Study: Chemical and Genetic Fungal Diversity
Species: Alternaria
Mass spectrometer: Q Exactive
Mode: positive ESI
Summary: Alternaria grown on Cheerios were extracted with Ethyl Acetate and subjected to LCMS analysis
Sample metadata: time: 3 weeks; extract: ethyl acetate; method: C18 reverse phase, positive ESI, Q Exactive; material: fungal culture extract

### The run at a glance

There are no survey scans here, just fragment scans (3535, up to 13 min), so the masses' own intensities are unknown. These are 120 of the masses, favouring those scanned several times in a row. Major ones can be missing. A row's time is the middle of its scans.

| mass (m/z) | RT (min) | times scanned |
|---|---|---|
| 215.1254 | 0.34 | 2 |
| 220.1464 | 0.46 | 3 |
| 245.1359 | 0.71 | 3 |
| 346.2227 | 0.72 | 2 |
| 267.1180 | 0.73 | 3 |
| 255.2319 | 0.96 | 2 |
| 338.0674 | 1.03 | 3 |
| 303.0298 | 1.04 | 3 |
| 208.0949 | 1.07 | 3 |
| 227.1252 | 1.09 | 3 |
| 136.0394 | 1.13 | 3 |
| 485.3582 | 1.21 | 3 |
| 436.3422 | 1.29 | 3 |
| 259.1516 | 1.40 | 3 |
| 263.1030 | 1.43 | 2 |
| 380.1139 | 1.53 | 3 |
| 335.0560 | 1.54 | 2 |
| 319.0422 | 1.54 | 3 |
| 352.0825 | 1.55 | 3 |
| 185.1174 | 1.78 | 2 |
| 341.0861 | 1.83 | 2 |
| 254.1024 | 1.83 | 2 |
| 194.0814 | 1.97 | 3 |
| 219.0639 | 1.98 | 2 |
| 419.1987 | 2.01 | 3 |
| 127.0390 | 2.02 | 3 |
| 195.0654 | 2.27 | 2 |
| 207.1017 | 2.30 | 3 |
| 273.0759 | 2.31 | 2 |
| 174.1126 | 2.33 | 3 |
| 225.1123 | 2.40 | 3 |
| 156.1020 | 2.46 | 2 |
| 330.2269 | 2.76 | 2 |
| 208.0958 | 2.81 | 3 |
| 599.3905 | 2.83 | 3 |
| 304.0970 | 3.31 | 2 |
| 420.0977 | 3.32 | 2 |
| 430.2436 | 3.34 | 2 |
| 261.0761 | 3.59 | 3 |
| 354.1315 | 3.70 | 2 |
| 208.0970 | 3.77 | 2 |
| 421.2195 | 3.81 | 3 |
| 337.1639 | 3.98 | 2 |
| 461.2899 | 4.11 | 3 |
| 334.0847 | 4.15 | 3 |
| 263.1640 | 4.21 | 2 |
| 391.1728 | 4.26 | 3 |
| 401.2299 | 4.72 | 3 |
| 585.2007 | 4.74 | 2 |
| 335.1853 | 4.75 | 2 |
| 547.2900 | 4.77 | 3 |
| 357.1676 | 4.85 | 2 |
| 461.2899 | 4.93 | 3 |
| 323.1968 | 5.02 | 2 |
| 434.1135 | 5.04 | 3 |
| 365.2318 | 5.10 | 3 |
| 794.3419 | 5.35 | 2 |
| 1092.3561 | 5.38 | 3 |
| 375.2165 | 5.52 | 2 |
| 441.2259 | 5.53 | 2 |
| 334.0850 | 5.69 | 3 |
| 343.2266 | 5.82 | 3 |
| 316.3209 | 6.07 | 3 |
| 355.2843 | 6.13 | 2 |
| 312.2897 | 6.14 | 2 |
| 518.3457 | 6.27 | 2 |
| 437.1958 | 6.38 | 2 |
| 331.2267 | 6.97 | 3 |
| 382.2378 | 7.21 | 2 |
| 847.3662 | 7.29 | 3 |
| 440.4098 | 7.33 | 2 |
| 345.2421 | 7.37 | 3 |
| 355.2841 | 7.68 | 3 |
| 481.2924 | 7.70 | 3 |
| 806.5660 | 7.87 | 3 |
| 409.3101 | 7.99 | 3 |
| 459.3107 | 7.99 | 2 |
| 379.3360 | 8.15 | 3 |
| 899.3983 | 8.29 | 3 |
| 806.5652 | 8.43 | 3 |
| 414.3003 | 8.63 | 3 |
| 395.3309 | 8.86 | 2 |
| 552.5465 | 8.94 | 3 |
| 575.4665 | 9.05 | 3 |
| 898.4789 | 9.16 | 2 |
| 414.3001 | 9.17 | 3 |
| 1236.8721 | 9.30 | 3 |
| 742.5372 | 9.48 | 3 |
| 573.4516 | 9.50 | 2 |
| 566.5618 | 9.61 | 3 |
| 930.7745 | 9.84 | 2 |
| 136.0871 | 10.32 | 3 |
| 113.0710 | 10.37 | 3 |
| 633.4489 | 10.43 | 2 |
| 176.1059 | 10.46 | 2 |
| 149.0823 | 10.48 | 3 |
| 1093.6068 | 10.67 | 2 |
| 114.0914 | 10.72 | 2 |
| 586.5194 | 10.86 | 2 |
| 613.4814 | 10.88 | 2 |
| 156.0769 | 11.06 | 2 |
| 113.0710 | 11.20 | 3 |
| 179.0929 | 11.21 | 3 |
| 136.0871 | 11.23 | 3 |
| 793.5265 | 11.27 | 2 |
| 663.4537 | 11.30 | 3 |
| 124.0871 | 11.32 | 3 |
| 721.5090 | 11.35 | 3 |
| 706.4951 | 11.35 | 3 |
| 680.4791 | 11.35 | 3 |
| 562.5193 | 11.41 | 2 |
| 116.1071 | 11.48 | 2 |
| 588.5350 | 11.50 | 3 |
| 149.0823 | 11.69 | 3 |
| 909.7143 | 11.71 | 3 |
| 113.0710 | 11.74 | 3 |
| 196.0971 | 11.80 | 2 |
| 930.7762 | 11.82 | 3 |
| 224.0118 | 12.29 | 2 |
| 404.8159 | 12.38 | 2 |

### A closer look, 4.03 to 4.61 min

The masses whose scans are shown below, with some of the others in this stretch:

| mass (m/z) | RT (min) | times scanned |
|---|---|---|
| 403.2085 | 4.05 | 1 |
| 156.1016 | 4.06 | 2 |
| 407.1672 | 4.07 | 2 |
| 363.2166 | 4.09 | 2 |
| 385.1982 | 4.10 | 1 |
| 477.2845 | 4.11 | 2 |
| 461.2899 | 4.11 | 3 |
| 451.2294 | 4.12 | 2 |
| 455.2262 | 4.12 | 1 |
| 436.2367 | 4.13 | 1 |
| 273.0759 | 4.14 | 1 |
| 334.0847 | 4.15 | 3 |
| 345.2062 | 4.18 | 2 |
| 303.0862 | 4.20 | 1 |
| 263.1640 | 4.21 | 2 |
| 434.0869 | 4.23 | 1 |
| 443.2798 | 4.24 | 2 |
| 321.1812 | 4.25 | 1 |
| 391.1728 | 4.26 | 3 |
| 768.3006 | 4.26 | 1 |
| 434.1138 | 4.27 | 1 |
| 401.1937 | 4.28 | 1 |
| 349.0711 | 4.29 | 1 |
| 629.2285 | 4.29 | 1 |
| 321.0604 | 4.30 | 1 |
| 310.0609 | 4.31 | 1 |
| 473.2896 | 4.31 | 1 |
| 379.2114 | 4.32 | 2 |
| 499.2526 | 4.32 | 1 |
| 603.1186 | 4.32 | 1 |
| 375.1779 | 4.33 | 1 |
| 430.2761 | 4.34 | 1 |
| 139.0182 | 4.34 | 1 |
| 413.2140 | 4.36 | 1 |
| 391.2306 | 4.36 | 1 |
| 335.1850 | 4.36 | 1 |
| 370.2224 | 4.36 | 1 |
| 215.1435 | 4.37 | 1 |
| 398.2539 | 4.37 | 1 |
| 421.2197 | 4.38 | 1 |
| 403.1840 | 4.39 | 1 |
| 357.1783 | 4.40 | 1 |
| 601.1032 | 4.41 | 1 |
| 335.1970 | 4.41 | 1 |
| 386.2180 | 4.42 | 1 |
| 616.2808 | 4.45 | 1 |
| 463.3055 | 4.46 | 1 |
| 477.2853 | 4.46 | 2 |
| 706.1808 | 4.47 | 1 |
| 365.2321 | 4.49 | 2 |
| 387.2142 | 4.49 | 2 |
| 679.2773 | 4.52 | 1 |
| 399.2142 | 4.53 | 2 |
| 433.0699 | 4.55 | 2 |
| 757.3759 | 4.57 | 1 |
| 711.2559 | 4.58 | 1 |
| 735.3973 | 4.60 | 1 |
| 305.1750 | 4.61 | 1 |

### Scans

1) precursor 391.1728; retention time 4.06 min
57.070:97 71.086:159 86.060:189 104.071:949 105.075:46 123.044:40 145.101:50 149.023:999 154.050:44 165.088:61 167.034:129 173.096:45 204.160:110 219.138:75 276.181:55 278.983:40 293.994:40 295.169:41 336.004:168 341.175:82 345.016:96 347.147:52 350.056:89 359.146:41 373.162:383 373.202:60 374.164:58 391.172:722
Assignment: C19H28NaO7+; most likely C19H28O7 as [M+Na]+. No structure assigned. This scan alone may not settle the call. Estimated probability 0.71.
Fragment ions: 391.172 precursor; 373.162 C19H26NaO6+ (loss of H2O); 359.146 C18H24NaO6+ (loss of CH4O); 347.147 C17H24NaO6+ (loss of C2H4O); 219.138 C14H19O2+ (loss of C5H9NaO5); 173.096 C12H13O+; 167.034 C8H7O4+; 165.088 C8H14NaO2+; 149.023 C8H5O3+; 145.101 C11H13+; 71.086 C5H11+; 57.070 C4H9+

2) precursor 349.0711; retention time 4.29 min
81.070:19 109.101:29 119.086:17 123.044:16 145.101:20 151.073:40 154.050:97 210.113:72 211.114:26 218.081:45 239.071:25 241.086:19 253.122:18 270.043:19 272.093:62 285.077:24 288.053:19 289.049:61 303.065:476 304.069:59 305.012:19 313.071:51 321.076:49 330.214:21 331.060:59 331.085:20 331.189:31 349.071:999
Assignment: C20H13O6+; most likely C20H12O6 as [M+H]+. No structure assigned. This scan alone may not settle the call. Estimated probability 0.84.
Fragment ions: 349.071 precursor; 331.060 C20H11O5+ (loss of H2O); 321.076 C19H13O5+ (loss of CO); 303.065 C19H11O4+ (loss of CH2O2)

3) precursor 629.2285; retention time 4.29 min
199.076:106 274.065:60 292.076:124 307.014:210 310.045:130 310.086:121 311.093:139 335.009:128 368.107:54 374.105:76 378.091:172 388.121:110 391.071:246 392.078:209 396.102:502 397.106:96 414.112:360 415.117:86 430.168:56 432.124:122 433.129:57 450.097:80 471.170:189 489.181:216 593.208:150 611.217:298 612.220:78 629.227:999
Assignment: Precursor loses H2O to 611.217, 2 H2O to 593.208. Ranked ion formulas (unconfirmed): C38H33N2O7+, score 0.72. Top candidate: [M+H]+ of C38H32N2O7. If C38H33N2O7+: fragment formulas: 611.217 C38H31N2O6+, 593.208 C38H29N2O5+, 489.181 C31H25N2O4+, 471.170 C31H23N2O3+, 450.097 C27H16NO6+, 432.124 C28H18NO4+, 414.112 C28H16NO3+, 392.078 C21H14NO7+, 368.107 C27H14NO+, 310.086 C21H12NO2+, 199.076 C13H11O2+.

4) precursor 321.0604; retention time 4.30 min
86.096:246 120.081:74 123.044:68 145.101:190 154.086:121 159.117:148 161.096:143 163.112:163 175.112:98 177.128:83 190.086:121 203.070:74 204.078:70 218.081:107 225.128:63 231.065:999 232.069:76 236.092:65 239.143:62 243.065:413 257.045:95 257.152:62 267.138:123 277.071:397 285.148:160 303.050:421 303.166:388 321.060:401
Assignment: Precursor loses H2O to 303.050, CO2 to 277.071. Small ions: 123.044 C7H7O2+, 120.081 C8H10N+, 86.096 C5H12N+. Possible markers: 86.096 (leucine or isoleucine immonium).

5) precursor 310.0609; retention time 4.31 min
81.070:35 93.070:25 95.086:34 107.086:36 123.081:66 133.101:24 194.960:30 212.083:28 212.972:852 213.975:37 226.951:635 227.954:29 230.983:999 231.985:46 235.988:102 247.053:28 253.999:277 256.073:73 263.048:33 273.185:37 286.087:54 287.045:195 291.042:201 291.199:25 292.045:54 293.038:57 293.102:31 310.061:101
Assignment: Likely inorganic or metal-containing ion. Estimated probability 0.80.

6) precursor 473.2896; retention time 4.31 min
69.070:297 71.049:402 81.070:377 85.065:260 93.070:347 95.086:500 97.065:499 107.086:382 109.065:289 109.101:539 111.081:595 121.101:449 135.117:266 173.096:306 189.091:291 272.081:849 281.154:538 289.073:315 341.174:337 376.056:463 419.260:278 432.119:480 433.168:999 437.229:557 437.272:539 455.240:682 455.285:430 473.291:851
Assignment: Small ions: 135.117 C10H15+, 121.101 C9H13+, 111.081 C7H11O+, 109.101 C8H13+, 109.065 C7H9O+, 107.086 C8H11+, 97.065 C6H9O+, 95.086 C7H11+, 93.070 C7H9+, 85.065 C5H9O+, 81.070 C6H9+, 71.049 C4H7O+, 69.070 C5H9+.

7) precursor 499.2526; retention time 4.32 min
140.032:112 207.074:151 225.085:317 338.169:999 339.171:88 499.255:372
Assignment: Best ion formula, uncertain: C24H36N4NaO6+. Estimated probability 0.54.
Fragment ions: 499.255 precursor; 338.169 C14H25N3NaO5+ (loss of C10H11NO); 225.085 C8H14N2NaO4+; 207.074 C8H12N2NaO3+; 140.032 C4H7NNaO3+

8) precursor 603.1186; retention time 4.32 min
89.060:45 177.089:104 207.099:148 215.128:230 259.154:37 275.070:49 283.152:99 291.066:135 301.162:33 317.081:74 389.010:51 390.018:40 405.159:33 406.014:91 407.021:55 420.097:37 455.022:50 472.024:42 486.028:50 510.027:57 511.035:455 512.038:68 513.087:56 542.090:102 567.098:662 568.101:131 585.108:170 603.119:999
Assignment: Precursor loses H2O to 585.108, 2 H2O to 567.098. Small ions: 89.060 C4H9O2+.

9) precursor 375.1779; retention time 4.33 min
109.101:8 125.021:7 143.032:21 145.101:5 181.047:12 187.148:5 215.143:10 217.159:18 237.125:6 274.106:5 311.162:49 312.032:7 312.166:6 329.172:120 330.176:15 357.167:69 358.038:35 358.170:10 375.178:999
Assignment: Best ion formula, uncertain: C19H28NaO6+. Estimated probability 0.66.
Fragment ions: 375.178 precursor; 357.167 C19H26NaO5+ (loss of H2O); 329.172 C18H26NaO4+ (loss of CH2O2); 311.162 C18H24NaO3+ (loss of CH2O2 + H2O); 237.125 C15H18NaO+ (loss of C4H10O5); 217.159 C15H21O+ (loss of C4H7NaO5); 215.143 C15H19O+ (loss of C4H9NaO5); 187.148 C14H19+ (loss of C5H9NaO6); 181.047 C7H10NaO4+ (loss of C12H18O2); 145.101 C11H13+; 143.032 C4H8NaO4+; 125.021 C4H6NaO3+; 109.101 C8H13+

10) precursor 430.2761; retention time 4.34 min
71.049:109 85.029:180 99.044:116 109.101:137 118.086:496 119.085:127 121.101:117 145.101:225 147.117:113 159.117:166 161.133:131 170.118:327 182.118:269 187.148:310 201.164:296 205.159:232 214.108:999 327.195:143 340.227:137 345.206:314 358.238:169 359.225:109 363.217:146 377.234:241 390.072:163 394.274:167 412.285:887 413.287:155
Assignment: Small ions: 170.118 C9H16NO2+, 161.133 C12H17+, 159.117 C12H15+, 147.117 C11H15+, 145.101 C11H13+, 121.101 C9H13+, 119.085 C9H11+, 118.086 C5H12NO2+, 109.101 C8H13+, 99.044 C5H7O2+, 85.029 C4H5O2+, 71.049 C4H7O+.

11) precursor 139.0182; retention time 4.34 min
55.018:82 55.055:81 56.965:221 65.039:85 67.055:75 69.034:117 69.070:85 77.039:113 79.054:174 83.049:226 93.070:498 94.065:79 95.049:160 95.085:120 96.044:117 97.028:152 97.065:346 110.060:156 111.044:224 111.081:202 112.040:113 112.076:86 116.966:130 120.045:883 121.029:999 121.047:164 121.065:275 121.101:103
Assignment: Probably not a sample metabolite as such: calcium adduct ion, CaC4H7N2O+. This scan alone may not settle the call. Estimated probability 0.77.

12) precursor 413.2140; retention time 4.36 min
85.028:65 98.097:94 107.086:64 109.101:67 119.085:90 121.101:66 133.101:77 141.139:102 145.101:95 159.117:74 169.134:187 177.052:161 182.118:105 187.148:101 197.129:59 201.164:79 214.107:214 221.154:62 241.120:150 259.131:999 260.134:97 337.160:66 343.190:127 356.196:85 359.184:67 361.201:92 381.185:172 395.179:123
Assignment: Small ions: 169.134 C9H17N2O+, 159.117 C12H15+, 145.101 C11H13+, 141.139 C8H17N2+, 133.101 C10H13+, 121.101 C9H13+, 119.085 C9H11+, 109.101 C8H13+, 107.086 C8H11+, 98.097 C6H12N+, 85.028 C4H5O2+.

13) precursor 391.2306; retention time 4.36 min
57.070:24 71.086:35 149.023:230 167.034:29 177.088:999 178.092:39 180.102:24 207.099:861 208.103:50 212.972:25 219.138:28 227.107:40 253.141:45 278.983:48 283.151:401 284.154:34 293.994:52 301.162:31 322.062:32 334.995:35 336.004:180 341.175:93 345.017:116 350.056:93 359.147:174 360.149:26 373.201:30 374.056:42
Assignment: C15H31N6O6+; most likely C15H30N6O6 as [M+H]+. No structure assigned. This scan alone may not settle the call. Estimated probability 0.70.
Fragment ions: 207.099 C8H11N6O+; 177.088 C7H9N6+; 149.023 C8H5O3+

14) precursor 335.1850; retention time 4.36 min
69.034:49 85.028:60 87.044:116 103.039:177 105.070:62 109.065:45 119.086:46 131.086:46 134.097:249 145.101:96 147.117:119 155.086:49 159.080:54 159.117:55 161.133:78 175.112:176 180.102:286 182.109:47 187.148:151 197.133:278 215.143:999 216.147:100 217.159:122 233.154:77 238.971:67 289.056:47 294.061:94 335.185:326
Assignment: C19H27O5+; most likely C19H26O5 as [M+H]+. No structure assigned. This scan alone may not settle the call. Estimated probability 0.82.
Fragment ions: 335.185 precursor; 233.154 C15H21O2+ (loss of C4H6O3); 217.159 C15H21O+ (loss of C4H6O4); 215.143 C15H19O+ (loss of C4H8O4); 197.133 C15H17+ (loss of C4H10O5); 187.148 C14H19+ (loss of C5H8O5); 175.112 C12H15O+ (loss of C7H12O4); 161.133 C12H17+ (loss of C7H10O5); 159.117 C12H15+ (loss of C7H12O5); 159.080 C11H11O+ (loss of C8H16O4); 155.086 C12H11+ (loss of C7H16O5); 147.117 C11H15+ (loss of C8H12O5); 145.101 C11H13+ (loss of C8H14O5); 131.086 C10H11+; 119.086 C9H11+; 109.065 C7H9O+; 105.070 C8H9+; 103.039 C4H7O3+; 87.044 C4H7O2+; 85.028 C4H5O2+; 69.034 C4H5O+

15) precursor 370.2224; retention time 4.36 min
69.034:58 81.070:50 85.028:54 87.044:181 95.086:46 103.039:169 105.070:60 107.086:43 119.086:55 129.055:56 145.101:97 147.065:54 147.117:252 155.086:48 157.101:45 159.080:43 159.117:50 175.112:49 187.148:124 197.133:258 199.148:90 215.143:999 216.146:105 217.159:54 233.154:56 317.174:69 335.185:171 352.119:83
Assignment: Best ion formula, uncertain: C19H32NO6+. Estimated probability 0.56.
Fragment ions: 335.185 C19H27O5+ (loss of H2O + NH3); 317.174 C19H25O4+ (loss of 2 H2O + NH3); 233.154 C15H21O2+ (loss of C4H11NO4); 217.159 C15H21O+ (loss of C4H11NO5); 199.148 C15H19+; 197.133 C15H17+; 187.148 C14H19+ (loss of C5H13NO6); 175.112 C12H15O+ (loss of C7H17NO5); 159.117 C12H15+; 159.080 C11H11O+; 157.101 C12H13+; 155.086 C12H11+; 147.117 C11H15+; 147.065 C6H11O4+; 145.101 C11H13+; 129.055 C6H9O3+; 119.086 C9H11+; 107.086 C8H11+; 105.070 C8H9+; 103.039 C4H7O3+; 95.086 C7H11+; 87.044 C4H7O2+; 85.028 C4H5O2+; 81.070 C6H9+; 69.034 C4H5O+

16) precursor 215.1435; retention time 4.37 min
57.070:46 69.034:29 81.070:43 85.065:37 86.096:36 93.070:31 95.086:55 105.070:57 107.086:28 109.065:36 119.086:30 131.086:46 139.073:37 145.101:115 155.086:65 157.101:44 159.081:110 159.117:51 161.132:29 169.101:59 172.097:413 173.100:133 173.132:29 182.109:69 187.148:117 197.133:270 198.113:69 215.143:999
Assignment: The ion is C15H19O+. Estimated probability 1.00. Class: Prenol lipids.
Fragment ions: 215.143 precursor; 197.133 C15H17+ (loss of H2O); 187.148 C14H19+ (loss of CO); 182.109 C14H14+•; 173.132 C13H17+ (loss of C2H2O); 169.101 C13H13+ (loss of C2H6O); 161.132 C12H17+ (loss of C3H2O); 159.117 C12H15+ (loss of C3H4O); 159.081 C11H11O+ (loss of C4H8); 157.101 C12H13+ (loss of C3H6O); 155.086 C12H11+ (loss of C3H8O); 145.101 C11H13+ (loss of C4H6O); 131.086 C10H11+ (loss of C5H8O); 119.086 C9H11+ (loss of C6H8O); 109.065 C7H9O+ (loss of C8H10); 107.086 C8H11+ (loss of C7H8O); 105.070 C8H9+ (loss of C7H10O); 95.086 C7H11+ (loss of C8H8O); 93.070 C7H9+ (loss of C8H10O); 85.065 C5H9O+ (loss of C10H10); 81.070 C6H9+ (loss of C9H10O); 69.034 C4H5O+ (loss of C11H14); 57.070 C4H9+ (loss of C11H10O)

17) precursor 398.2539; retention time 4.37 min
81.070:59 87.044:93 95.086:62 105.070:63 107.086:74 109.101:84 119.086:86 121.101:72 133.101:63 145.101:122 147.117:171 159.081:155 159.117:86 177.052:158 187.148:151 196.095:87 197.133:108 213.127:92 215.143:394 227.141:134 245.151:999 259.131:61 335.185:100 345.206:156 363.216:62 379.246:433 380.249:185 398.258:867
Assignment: C21H36NO6+; most likely C21H32O6 as [M+NH4]+. No structure assigned.

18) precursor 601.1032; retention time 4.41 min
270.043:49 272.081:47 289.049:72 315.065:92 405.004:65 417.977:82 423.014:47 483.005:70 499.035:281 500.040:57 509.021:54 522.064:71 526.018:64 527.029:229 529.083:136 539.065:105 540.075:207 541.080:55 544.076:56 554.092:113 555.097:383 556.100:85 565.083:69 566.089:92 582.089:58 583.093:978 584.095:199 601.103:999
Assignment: Formula only (level 4): C18H17FN10O13, [M+H]+.
Fragment ions: 601.103 precursor; 583.093 C18H16FN10O12+ (loss of H2O); 565.083 C18H14FN10O11+ (loss of 2 H2O); 555.097 C17H16FN10O11+ (loss of CH2O2); 554.092 C17H15FN10O11+•; 539.065 C16H12FN10O11+ (loss of C2H6O2); 529.083 C15H14FN10O11+ (loss of C3H4O2); 527.029 C14H8FN10O12+ (loss of C4H10O); 272.081 C10H7FN9+

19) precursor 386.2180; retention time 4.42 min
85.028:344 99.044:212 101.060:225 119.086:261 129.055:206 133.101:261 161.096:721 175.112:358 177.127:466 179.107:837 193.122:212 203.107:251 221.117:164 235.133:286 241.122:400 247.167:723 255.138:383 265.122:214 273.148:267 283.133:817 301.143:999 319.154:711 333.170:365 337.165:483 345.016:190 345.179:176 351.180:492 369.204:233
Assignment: C19H32NO7+; most likely C19H28O7 as [M+NH4]+. No structure assigned. Estimated probability 0.97.
Fragment ions: 351.180 C19H27O6+ (loss of H2O + NH3); 345.179 C16H27NO7+•; 337.165 C18H25O6+; 333.170 C19H25O5+ (loss of 2 H2O + NH3); 319.154 C18H23O5+; 301.143 C18H21O4+; 283.133 C18H19O3+; 273.148 C17H21O3+; 255.138 C17H19O2+; 241.122 C16H17O2+; 235.133 C14H19O3+ (loss of C5H13NO4); 221.117 C13H17O3+ (loss of C6H15NO4); 203.107 C13H15O2+; 193.122 C12H17O2+ (loss of C7H15NO5); 179.107 C11H15O2+; 177.127 C12H17O+; 175.112 C12H15O+; 161.096 C11H13O+; 133.101 C10H13+; 129.055 C6H9O3+; 119.086 C9H11+; 101.060 C5H9O2+; 99.044 C5H7O2+; 85.028 C4H5O2+

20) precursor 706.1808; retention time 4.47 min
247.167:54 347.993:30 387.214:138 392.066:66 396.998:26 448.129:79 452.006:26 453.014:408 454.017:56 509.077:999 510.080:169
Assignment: Formula C27H30F3N5O14 ([M+H]+), rings plus double bonds: 14. No structure assigned.
Fragment ions: 247.167 C14H22F3+

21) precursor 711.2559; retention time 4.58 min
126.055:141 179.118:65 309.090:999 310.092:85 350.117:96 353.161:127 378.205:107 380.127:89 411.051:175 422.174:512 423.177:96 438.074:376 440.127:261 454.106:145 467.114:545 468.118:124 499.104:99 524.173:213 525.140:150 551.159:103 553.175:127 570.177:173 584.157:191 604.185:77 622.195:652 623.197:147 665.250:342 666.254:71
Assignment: Ion C27H43N4O18+; neutral C27H42N4O18, RDBE 9; structure open.
Fragment ions: 665.250 C26H41N4O16+ (loss of CH2O2); 622.195 C23H34N4O16+•; 604.185 C20H34N3O18+ (loss of C7H9N); 584.157 C20H30N3O17+ (loss of C7H13NO); 570.177 C20H32N3O16+ (loss of C7H11NO2); 525.140 C15H29N2O18+ (loss of C12H14N2); 524.173 C19H30N3O14+ (loss of C8H13NO4); 499.104 C16H23N2O16+; 467.114 C16H23N2O14+; 454.106 C15H22N2O14+•; 440.127 C15H24N2O13+•; 438.074 C11H20NO17+; 411.051 C12H15N2O14+; 350.117 C24H16NO2+; 309.090 C5H17N4O11+; 179.118 C10H15N2O+; 126.055 C6H8NO2+

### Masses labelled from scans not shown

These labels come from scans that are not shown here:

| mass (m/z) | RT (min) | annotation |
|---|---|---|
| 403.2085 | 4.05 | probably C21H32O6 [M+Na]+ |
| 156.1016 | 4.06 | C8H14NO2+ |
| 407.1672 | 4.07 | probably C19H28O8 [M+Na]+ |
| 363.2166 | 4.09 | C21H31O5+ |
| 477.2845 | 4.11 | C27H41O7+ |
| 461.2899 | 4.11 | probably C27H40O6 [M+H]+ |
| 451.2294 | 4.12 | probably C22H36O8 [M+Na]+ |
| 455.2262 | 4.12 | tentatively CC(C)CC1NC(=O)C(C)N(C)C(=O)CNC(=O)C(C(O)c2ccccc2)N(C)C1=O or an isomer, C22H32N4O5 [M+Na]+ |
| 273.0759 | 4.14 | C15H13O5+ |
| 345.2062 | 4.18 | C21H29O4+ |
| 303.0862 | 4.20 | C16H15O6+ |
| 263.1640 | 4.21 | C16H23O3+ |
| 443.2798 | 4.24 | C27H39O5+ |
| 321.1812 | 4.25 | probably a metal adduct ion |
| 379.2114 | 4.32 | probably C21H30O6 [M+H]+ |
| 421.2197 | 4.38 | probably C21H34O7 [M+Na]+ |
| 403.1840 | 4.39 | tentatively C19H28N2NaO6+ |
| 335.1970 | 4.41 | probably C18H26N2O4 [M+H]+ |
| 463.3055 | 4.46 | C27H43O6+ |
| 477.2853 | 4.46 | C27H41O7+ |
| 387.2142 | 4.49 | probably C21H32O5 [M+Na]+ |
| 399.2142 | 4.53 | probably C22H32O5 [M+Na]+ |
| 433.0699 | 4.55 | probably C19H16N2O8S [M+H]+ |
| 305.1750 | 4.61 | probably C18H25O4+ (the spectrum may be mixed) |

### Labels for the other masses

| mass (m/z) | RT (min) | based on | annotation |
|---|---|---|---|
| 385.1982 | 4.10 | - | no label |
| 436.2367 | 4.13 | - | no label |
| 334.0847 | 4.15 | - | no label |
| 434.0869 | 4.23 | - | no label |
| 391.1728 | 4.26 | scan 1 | probably C19H28O7 [M+Na]+ |
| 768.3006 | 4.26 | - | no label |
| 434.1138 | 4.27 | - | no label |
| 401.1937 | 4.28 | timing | probably [M+Na]+ of the molecule that gives 379.2114 (C21H30O6) |
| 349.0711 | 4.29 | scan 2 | probably C20H12O6 [M+H]+ |
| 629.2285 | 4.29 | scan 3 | no label |
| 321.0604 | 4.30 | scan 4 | no label |
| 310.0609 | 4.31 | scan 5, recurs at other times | probably an inorganic or metal-containing ion (perhaps background, or a peak's tail) |
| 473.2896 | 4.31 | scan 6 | no label |
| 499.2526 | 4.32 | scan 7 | tentatively C24H36N4NaO6+ |
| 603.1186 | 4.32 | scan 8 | no label |
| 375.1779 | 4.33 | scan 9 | tentatively C19H28NaO6+ |
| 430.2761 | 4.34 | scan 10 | no label |
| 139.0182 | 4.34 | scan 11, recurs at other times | probably a calcium adduct ion (perhaps background, or a peak's tail) |
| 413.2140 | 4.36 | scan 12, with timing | probably [M+Na]+ of the molecule that gives 391.2306 (C15H30N6O6) |
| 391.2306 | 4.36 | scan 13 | probably C15H30N6O6 [M+H]+ |
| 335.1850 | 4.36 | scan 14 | probably C19H26O5 [M+H]+ |
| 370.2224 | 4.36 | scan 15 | tentatively C19H32NO6+ |
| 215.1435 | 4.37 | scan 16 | C15H19O+ |
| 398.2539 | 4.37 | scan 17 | probably C21H32O6 [M+NH4]+ |
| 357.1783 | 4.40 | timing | probably [M+Na]+ of the molecule that gives 335.1970 (C18H26N2O4) |
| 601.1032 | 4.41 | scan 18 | probably C18H17FN10O13 [M+H]+ |
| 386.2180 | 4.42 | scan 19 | probably C19H28O7 [M+NH4]+ |
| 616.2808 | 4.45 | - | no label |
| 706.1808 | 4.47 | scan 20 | probably C27H30F3N5O14 [M+H]+ |
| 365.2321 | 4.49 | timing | probably [M+H]+ of the molecule that gives 387.2142 (C21H32O5) |
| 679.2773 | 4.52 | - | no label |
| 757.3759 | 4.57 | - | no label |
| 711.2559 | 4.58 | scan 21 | C27H43N4O18+ |
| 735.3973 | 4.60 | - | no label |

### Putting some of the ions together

- At 4.32 min, 2 masses probably come from one molecule, C21H30O6: 379.2114 [M+H]+ and 401.1937 [M+Na]+.
- At 4.36 min, 2 masses probably come from one molecule, C15H30N6O6: 391.2306 [M+H]+ and 413.2140 [M+Na]+.
- At 4.41 min, 2 masses probably come from one molecule, C18H26N2O4: 335.1970 [M+H]+ and 357.1783 [M+Na]+.
- At 4.49 min, 2 masses probably come from one molecule, C21H32O5: 387.2142 [M+Na]+ and 365.2321 [M+H]+.